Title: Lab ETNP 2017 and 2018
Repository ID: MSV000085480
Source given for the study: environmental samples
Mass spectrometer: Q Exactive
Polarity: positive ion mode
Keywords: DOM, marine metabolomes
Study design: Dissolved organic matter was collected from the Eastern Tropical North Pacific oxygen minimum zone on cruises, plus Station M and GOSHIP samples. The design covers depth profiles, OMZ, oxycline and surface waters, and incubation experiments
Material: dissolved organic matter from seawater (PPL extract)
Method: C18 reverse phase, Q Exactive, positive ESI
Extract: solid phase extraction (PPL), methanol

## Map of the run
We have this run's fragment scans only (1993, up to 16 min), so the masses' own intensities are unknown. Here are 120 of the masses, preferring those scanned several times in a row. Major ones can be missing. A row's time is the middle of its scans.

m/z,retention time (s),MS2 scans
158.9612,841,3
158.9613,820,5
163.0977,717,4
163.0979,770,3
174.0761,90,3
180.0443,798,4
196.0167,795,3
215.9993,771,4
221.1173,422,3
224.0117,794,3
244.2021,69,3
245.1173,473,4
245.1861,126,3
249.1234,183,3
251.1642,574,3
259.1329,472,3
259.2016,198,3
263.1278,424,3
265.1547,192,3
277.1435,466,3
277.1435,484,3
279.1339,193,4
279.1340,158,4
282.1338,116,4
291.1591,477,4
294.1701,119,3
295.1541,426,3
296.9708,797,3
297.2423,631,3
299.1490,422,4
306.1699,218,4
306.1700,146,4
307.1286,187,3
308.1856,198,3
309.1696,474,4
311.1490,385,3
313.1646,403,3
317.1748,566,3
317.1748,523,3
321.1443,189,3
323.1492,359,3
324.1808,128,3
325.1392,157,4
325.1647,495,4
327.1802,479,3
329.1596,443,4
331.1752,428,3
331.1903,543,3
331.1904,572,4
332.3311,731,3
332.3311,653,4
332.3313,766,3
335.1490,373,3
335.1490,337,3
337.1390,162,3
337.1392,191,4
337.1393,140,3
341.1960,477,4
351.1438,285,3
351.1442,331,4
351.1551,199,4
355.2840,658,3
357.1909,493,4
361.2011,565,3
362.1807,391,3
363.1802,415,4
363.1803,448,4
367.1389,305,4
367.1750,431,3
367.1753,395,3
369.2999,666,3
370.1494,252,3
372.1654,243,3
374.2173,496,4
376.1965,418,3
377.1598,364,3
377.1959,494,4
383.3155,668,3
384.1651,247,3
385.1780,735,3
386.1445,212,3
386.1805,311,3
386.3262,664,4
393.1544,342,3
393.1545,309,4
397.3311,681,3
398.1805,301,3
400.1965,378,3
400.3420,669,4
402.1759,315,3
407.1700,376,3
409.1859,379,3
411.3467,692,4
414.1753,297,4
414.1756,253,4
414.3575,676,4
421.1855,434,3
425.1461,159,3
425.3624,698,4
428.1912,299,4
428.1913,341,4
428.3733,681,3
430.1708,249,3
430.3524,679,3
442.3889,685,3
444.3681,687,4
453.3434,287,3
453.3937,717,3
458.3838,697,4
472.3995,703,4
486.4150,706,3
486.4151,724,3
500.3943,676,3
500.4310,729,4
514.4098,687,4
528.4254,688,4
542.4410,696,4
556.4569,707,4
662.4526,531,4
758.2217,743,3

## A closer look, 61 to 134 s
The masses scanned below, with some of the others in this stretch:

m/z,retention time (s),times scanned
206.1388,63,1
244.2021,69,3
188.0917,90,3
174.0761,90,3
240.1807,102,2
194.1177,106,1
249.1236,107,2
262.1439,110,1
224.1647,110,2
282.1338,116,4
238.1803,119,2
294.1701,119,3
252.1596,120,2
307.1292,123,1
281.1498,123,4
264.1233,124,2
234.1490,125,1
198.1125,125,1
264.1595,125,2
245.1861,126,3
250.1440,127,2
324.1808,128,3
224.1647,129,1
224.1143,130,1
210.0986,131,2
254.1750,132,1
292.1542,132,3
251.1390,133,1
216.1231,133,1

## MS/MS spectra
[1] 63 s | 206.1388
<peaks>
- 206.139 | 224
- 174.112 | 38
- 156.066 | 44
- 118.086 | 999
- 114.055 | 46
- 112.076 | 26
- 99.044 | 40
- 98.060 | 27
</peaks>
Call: C9H20NO4+; most likely C9H19NO4 as [M+H]+. No structure assigned.
Assigned peaks:
118.086 C5H12NO2+ (C4H8O2 lost)
206.139 C9H20NO4+ precursor

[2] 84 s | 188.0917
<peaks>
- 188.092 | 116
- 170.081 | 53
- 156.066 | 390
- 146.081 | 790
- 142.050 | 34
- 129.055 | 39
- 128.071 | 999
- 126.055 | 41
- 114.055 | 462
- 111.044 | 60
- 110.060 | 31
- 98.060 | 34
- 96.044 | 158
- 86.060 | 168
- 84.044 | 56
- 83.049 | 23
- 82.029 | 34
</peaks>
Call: Ion formula C8H14NO4+; adduct and structure open. Class: Organooxygen compounds.
Assigned peaks:
84.044 C4H6NO+
86.060 C4H8NO+
96.044 C5H6NO+ (C3H8O3 lost)
111.044 C6H7O2+ (C2H7NO2 lost)
114.055 C5H8NO2+ (C3H6O2 lost)
126.055 C6H8NO2+ (C2H6O2 lost)
128.071 C6H10NO2+ (C2H4O2 lost)
146.081 C6H12NO3+ (C2H2O lost)
156.066 C7H10NO3+ (CH4O lost)
170.081 C8H12NO3+ (H2O lost)
188.092 C8H14NO4+ precursor

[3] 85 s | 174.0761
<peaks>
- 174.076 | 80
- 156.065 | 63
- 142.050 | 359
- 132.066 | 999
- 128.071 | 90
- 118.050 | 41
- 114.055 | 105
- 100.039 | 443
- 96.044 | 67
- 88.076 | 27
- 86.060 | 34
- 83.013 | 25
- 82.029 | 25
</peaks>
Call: C7H12NO4+; most likely C7H11NO4 as [M+H]+. No structure assigned.
Assigned peaks:
96.044 C5H6NO+ (C2H6O3 lost)
100.039 C4H6NO2+ (C3H6O2 lost)
114.055 C5H8NO2+ (C2H4O2 lost)
118.050 C4H8NO3+ (C3H4O lost)
128.071 C6H10NO2+ (CH2O2 lost)
132.066 C5H10NO3+ (C2H2O lost)
142.050 C6H8NO3+ (CH4O lost)
156.065 C7H10NO3+ (H2O lost)
174.076 C7H12NO4+ precursor

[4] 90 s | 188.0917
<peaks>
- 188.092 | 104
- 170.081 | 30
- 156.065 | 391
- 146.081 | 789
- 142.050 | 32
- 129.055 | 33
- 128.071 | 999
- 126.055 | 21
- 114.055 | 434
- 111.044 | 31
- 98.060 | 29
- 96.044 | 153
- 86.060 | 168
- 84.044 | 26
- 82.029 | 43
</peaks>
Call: Ion formula C8H14NO4+; adduct and structure open. Class: Organooxygen compounds.
Assigned peaks:
82.029 C4H4NO+
86.060 C4H8NO+
96.044 C5H6NO+ (C3H8O3 lost)
114.055 C5H8NO2+ (C3H6O2 lost)
128.071 C6H10NO2+ (C2H4O2 lost)
146.081 C6H12NO3+ (C2H2O lost)
156.065 C7H10NO3+ (CH4O lost)
188.092 C8H14NO4+ precursor

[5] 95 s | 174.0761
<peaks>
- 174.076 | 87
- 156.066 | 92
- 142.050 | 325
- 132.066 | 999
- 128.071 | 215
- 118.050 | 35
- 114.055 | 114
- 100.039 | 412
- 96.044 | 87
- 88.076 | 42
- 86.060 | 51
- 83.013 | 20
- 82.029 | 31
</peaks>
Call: C7H12NO4+; most likely C7H11NO4 as [M+H]+. No structure assigned.
Assigned peaks:
86.060 C4H8NO+ (C3H4O3 lost)
88.076 C4H10NO+ (C3H2O3 lost)
96.044 C5H6NO+ (C2H6O3 lost)
100.039 C4H6NO2+ (C3H6O2 lost)
114.055 C5H8NO2+ (C2H4O2 lost)
128.071 C6H10NO2+ (CH2O2 lost)
132.066 C5H10NO3+ (C2H2O lost)
142.050 C6H8NO3+ (CH4O lost)
156.066 C7H10NO3+ (H2O lost)
174.076 C7H12NO4+ precursor

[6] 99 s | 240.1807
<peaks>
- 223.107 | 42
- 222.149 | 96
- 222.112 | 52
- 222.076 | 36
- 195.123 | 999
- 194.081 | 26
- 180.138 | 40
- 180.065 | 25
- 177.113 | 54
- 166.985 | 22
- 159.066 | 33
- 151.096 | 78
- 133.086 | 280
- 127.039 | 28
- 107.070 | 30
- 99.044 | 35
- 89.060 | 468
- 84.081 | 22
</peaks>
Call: C10H26NO5+; most likely C10H22O5 as [M+NH4]+. No structure assigned. Class: Organooxygen compounds.
Assigned peaks:
89.060 C4H9O2+
151.096 C6H15O4+ (C4H11NO lost)
177.113 C8H17O4+
195.123 C8H19O5+ (C2H7N lost)
Structure candidates for C10H22O5 [M+NH4]+, most likely first:
3,6,9,12-Tetraoxatetradecan-1-ol, CCOCCOCCOCCOCCO, p=0.43
other, p=0.57

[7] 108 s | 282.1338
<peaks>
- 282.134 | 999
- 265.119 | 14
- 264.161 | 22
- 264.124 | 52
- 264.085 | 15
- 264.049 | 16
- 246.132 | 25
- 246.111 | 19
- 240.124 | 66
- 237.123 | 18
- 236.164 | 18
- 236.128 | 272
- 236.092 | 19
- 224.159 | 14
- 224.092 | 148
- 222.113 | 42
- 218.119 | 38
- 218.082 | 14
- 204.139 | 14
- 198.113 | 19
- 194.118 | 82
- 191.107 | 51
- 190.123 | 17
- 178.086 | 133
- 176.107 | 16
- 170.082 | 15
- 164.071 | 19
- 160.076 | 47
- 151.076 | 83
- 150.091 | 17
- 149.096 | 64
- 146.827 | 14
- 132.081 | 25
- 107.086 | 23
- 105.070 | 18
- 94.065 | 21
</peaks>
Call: C14H20NO5+; most likely C14H19NO5 as [M+H]+. No structure assigned. Class: Carboxylic acids and derivatives.
Assigned peaks:
94.065 C6H8N+
105.070 C8H9+
107.086 C8H11+
132.081 C9H10N+
149.096 C10H13O+
150.091 C9H12NO+
151.076 C9H11O2+
160.076 C10H10NO+
164.071 C9H10NO2+
170.082 C8H12NO3+
176.107 C11H14NO+
178.086 C10H12NO2+
190.123 C12H16NO+ (C2H4O4 lost)
191.107 C12H15O2+ (C2H5NO3 lost)
194.118 C11H16NO2+ (C3H4O3 lost)
198.113 C10H16NO3+ (C4H4O2 lost)
204.139 C13H18NO+ (CH2O4 lost)
218.082 C12H12NO3+
218.119 C13H16NO2+ (CH2O2 + H2O lost)
222.113 C12H16NO3+ (C2H4O2 lost)
224.092 C11H14NO4+ (C3H6O lost)
236.092 C12H14NO4+ (C2H6O lost)
236.128 C13H18NO3+ (CH2O2 lost)
240.124 C12H18NO4+ (C2H2O lost)
264.124 C14H18NO4+ (H2O lost)
282.134 C14H20NO5+ precursor
Structure candidates for C14H19NO5 [M+H]+, most likely first:
CC(=O)C=CC=C(C)C1CNC(C(=O)O)C1CC(=O)O (in silico), p=0.22
other, p=0.78

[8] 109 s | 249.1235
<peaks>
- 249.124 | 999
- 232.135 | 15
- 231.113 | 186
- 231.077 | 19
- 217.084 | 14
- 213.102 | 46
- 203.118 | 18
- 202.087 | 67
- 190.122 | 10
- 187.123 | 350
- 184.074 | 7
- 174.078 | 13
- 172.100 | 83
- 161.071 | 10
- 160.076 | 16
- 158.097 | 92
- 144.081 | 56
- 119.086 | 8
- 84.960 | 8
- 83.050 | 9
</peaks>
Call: C13H17N2O3+; most likely C13H16N2O3 as [M+H]+. No structure assigned.
Assigned peaks:
144.081 C10H10N+
158.097 C11H12N+ (C2H5NO3 lost)
160.076 C10H10NO+ (C3H7NO2 lost)
172.100 C11H12N2+•
187.123 C12H15N2+ (CH2O3 lost)
202.087 C12H12NO2+ (CH5NO lost)
203.118 C12H15N2O+ (CH2O2 lost)
213.102 C13H13N2O+ (2 H2O lost)
231.113 C13H15N2O2+ (H2O lost)
249.124 C13H17N2O3+ precursor

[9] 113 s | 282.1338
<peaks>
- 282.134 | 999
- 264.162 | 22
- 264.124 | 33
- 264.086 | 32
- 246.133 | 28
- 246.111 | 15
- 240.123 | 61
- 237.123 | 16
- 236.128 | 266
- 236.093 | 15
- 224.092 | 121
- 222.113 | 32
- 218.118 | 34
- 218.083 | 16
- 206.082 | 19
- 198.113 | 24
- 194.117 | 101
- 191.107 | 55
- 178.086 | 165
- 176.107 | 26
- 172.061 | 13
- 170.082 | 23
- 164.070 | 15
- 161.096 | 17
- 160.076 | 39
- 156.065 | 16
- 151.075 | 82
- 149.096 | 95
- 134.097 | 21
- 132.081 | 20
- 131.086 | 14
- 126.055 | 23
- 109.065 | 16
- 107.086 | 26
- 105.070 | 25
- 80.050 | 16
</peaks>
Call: C14H20NO5+; most likely C14H19NO5 as [M+H]+. No structure assigned. Class: Carboxylic acids and derivatives.
Assigned peaks:
80.050 C5H6N+
105.070 C8H9+
107.086 C8H11+
109.065 C7H9O+
126.055 C6H8NO2+
131.086 C10H11+
132.081 C9H10N+
134.097 C9H12N+
149.096 C10H13O+
151.075 C9H11O2+
156.065 C7H10NO3+
160.076 C10H10NO+
161.096 C11H13O+
164.070 C9H10NO2+
170.082 C8H12NO3+
172.061 C7H10NO4+
176.107 C11H14NO+
178.086 C10H12NO2+
191.107 C12H15O2+ (C2H5NO3 lost)
194.117 C11H16NO2+ (C3H4O3 lost)
198.113 C10H16NO3+ (C4H4O2 lost)
206.082 C11H12NO3+ (C3H8O2 lost)
218.118 C13H16NO2+ (CH2O2 + H2O lost)
222.113 C12H16NO3+ (C2H4O2 lost)
224.092 C11H14NO4+ (C3H6O lost)
236.093 C12H14NO4+ (C2H6O lost)
236.128 C13H18NO3+ (CH2O2 lost)
240.123 C12H18NO4+ (C2H2O lost)
264.124 C14H18NO4+ (H2O lost)
282.134 C14H20NO5+ precursor
Structure candidates for C14H19NO5 [M+H]+, most likely first:
CC(=O)C=CC=C(C)C1CNC(C(=O)O)C1CC(=O)O (in silico), p=0.22
other, p=0.78

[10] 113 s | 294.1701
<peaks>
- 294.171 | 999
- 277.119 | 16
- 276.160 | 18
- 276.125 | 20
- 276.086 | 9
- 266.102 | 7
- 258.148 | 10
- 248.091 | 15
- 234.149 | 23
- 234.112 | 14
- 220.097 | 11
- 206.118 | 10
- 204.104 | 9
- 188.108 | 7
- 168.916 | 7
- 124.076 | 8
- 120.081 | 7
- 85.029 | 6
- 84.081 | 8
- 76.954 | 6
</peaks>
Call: Ion formula C16H24NO4+; adduct and structure open.
Assigned peaks:
84.081 C5H10N+
85.029 C4H5O2+
120.081 C8H10N+
124.076 C7H10NO+
188.108 C12H14NO+
206.118 C12H16NO2+ (C4H8O2 lost)
220.097 C12H14NO3+ (C4H10O lost)
234.112 C13H16NO3+ (C3H8O lost)
234.149 C14H20NO2+ (C2H4O2 lost)
276.160 C16H22NO3+ (H2O lost)
294.171 C16H24NO4+ precursor

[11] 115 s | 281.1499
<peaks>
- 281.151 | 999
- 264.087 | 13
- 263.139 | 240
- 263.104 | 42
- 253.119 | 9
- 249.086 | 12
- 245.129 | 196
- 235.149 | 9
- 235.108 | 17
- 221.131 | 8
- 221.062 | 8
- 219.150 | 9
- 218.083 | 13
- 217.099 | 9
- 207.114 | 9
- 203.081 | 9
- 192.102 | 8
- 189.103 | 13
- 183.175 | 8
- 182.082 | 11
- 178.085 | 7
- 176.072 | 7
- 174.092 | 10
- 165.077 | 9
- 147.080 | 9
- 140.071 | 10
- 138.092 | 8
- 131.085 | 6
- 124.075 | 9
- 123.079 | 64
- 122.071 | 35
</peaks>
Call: Ion formula C14H21N2O4+; adduct and structure open.
Assigned peaks:
140.071 C7H10NO2+
174.092 C11H12NO+
182.082 C9H12NO3+ (C5H9NO lost)
189.103 C11H13N2O+ (C3H8O3 lost)
235.108 C12H15N2O3+ (C2H6O lost)
245.129 C14H17N2O2+ (2 H2O lost)
263.139 C14H19N2O3+ (H2O lost)
281.151 C14H21N2O4+ precursor
Structure candidates for C14H20N2O4 [M+H]+, most likely first:
NCCCC(NC(Cc1ccccc1)C(=O)O)C(=O)O, p=0.15
2,5-bis(propylamino)terephthalic acid, CCCNc1cc(C(=O)O)c(NCCC)cc1C(=O)O, p=0.09
other, p=0.76

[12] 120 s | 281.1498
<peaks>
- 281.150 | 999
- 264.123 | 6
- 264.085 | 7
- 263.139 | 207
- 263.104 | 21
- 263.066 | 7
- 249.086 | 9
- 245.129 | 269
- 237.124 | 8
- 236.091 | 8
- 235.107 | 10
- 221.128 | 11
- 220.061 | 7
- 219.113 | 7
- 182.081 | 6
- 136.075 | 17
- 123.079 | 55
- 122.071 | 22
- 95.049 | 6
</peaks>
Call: Ion formula C14H21N2O4+; adduct and structure open.
Assigned peaks:
136.075 C8H10NO+
245.129 C14H17N2O2+ (2 H2O lost)
263.139 C14H19N2O3+ (H2O lost)
281.150 C14H21N2O4+ precursor

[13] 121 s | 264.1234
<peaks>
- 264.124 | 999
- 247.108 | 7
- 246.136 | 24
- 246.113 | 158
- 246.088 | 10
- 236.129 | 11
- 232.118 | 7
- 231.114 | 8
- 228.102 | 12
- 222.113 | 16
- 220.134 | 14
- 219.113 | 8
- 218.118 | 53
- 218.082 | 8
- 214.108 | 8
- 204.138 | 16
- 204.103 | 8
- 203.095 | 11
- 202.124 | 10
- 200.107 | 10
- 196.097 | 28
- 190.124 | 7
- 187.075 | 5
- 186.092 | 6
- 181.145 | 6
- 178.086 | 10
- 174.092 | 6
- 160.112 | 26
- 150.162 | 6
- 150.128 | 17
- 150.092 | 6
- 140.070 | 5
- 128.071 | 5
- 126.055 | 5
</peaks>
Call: Ion formula C14H18NO4+; adduct and structure open.
Assigned peaks:
150.128 C10H16N+
160.112 C11H14N+
178.086 C10H12NO2+ (C4H6O2 lost)
190.124 C12H16NO+ (C2H2O3 lost)
196.097 C10H14NO3+ (C4H4O lost)
200.107 C13H14NO+ (CH2O2 + H2O lost)
204.103 C12H14NO2+ (C2H4O2 lost)
214.108 C10H16NO4+ (C4H2 lost)
218.118 C13H16NO2+ (CH2O2 lost)
220.134 C13H18NO2+ (CO2 lost)
222.113 C12H16NO3+ (C2H2O lost)
228.102 C14H14NO2+ (2 H2O lost)
236.129 C13H18NO3+ (CO lost)
246.113 C14H16NO3+ (H2O lost)
264.124 C14H18NO4+ precursor

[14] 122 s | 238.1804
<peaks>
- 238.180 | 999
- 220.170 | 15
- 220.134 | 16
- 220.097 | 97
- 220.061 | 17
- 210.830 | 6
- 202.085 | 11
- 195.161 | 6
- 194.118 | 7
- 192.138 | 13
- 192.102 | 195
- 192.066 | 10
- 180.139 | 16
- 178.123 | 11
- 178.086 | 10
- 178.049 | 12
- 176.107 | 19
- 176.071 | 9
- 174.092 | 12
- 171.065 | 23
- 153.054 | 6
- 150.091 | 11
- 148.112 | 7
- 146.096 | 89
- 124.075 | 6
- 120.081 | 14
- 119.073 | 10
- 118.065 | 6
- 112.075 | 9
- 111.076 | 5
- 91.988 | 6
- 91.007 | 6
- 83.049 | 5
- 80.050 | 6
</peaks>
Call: Tentative composition C14H24NO2+.

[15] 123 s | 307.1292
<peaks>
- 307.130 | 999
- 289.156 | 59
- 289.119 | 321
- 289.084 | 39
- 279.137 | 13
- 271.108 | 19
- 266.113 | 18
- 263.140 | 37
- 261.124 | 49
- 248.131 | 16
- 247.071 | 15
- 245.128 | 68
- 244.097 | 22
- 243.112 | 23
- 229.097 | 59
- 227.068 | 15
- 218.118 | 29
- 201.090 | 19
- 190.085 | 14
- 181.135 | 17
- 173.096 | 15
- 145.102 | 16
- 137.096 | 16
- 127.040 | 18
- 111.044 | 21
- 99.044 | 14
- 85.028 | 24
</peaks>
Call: Ion formula C15H19N2O5+; adduct and structure open.
Assigned peaks:
85.028 C4H5O2+
99.044 C5H7O2+
111.044 C6H7O2+
127.040 C6H7O3+
137.096 C9H13O+
145.102 C11H13+
173.096 C12H13O+
218.118 C13H16NO2+ (C2H3NO3 lost)
229.097 C13H13N2O2+ (C2H6O3 lost)
243.112 C14H15N2O2+ (CH2O2 + H2O lost)
244.097 C14H14NO3+ (CH5NO2 lost)
245.128 C14H17N2O2+ (CH2O3 lost)
247.071 C12H11N2O4+ (C3H8O lost)
261.124 C14H17N2O3+ (CH2O2 lost)
271.108 C15H15N2O3+ (2 H2O lost)
289.119 C15H17N2O4+ (H2O lost)
307.130 C15H19N2O5+ precursor

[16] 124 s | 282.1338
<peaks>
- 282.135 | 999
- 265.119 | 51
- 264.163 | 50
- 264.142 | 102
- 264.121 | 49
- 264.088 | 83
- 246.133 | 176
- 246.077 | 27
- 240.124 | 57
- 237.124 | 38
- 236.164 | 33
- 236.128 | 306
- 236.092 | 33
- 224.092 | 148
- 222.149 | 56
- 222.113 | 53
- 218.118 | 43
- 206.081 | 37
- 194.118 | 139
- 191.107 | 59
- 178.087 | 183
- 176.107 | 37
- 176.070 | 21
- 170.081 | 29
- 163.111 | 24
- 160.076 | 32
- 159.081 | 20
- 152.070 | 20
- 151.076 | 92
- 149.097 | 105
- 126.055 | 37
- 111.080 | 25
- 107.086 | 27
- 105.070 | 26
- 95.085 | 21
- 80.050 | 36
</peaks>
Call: C14H20NO5+; most likely C14H19NO5 as [M+H]+. No structure assigned.
Assigned peaks:
80.050 C5H6N+
95.085 C7H11+
105.070 C8H9+
107.086 C8H11+
111.080 C7H11O+
126.055 C6H8NO2+
149.097 C10H13O+
151.076 C9H11O2+
152.070 C8H10NO2+
159.081 C11H11O+
160.076 C10H10NO+
163.111 C11H15O+
170.081 C8H12NO3+
176.070 C10H10NO2+
176.107 C11H14NO+
178.087 C10H12NO2+
191.107 C12H15O2+ (C2H5NO3 lost)
194.118 C11H16NO2+ (C3H4O3 lost)
206.081 C11H12NO3+ (C3H8O2 lost)
218.118 C13H16NO2+ (CH2O2 + H2O lost)
222.113 C12H16NO3+ (C2H4O2 lost)
224.092 C11H14NO4+ (C3H6O lost)
236.092 C12H14NO4+ (C2H6O lost)
236.128 C13H18NO3+ (CH2O2 lost)
240.124 C12H18NO4+ (C2H2O lost)
282.135 C14H20NO5+ precursor
Structure candidates for C14H19NO5 [M+H]+, most likely first:
CC(=O)C=CC=C(C)C1CNC(C(=O)O)C1CC(=O)O (in silico), p=0.22
other, p=0.78

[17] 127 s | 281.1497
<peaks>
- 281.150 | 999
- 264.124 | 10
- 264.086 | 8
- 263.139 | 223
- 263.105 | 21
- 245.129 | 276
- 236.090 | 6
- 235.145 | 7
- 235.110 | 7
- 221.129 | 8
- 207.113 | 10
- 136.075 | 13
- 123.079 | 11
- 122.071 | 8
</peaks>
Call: Ion formula C14H21N2O4+; adduct and structure open.
Assigned peaks:
136.075 C8H10NO+
245.129 C14H17N2O2+ (2 H2O lost)
263.139 C14H19N2O3+ (H2O lost)
281.150 C14H21N2O4+ precursor
Structure candidates for C14H20N2O4 [M+H]+, most likely first:
NCCCC(NC(Cc1ccccc1)C(=O)O)C(=O)O, p=0.16
2,5-bis(propylamino)terephthalic acid, CCCNc1cc(C(=O)O)c(NCCC)cc1C(=O)O, p=0.09
other, p=0.75

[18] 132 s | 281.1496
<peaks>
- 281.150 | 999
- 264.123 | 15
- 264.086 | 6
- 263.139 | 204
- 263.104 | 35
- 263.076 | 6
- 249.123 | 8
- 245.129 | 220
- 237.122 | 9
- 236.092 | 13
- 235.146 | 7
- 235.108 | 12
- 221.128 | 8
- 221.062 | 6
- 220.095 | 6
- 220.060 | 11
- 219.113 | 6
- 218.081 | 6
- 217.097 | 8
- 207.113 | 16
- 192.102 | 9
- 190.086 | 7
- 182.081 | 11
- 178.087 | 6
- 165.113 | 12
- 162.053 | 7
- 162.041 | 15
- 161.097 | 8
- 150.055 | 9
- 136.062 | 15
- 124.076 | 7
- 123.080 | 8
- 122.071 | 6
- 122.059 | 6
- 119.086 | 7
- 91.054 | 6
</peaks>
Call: Ion formula C14H21N2O4+; adduct and structure open.
Assigned peaks:
165.113 C7H17O4+
182.081 C9H12NO3+ (C5H9NO lost)
192.102 C11H14NO2+ (C3H7NO2 lost)
207.113 C11H15N2O2+ (C3H6O2 lost)
235.108 C12H15N2O3+ (C2H6O lost)
236.092 C12H14NO4+ (C2H7N lost)
245.129 C14H17N2O2+ (2 H2O lost)
263.139 C14H19N2O3+ (H2O lost)
264.123 C14H18NO4+ (NH3 lost)
281.150 C14H21N2O4+ precursor
Structure candidates for C14H20N2O4 [M+H]+, most likely first:
NCCCC(NC(Cc1ccccc1)C(=O)O)C(=O)O, p=0.16
2,5-bis(propylamino)terephthalic acid, CCCNc1cc(C(=O)O)c(NCCC)cc1C(=O)O, p=0.09
other, p=0.75

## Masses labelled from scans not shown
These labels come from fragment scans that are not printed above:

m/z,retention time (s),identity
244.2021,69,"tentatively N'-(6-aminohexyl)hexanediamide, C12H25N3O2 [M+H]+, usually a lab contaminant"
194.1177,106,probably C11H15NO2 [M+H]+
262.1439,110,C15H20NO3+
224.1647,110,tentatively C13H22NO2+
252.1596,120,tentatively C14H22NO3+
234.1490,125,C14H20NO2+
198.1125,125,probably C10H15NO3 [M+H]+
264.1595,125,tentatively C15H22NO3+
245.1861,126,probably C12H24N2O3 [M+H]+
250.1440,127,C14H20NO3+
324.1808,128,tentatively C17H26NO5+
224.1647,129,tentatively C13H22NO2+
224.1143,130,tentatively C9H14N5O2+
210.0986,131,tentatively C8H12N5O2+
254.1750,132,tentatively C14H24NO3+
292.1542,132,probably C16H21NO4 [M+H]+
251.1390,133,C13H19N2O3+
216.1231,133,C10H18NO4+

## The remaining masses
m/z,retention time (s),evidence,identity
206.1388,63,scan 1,probably C9H19NO4 [M+H]+
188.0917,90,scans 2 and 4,C8H14NO4+
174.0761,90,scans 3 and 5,probably C7H11NO4 [M+H]+
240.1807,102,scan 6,probably C10H22O5 [M+NH4]+
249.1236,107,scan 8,probably C13H16N2O3 [M+H]+
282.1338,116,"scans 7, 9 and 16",probably C14H19NO5 [M+H]+
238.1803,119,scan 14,tentatively C14H24NO2+
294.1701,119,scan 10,C16H24NO4+
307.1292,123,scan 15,C15H19N2O5+
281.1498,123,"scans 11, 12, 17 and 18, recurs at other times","C14H21N2O4+ (perhaps background, or a peak's tail)"
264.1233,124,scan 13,C14H18NO4+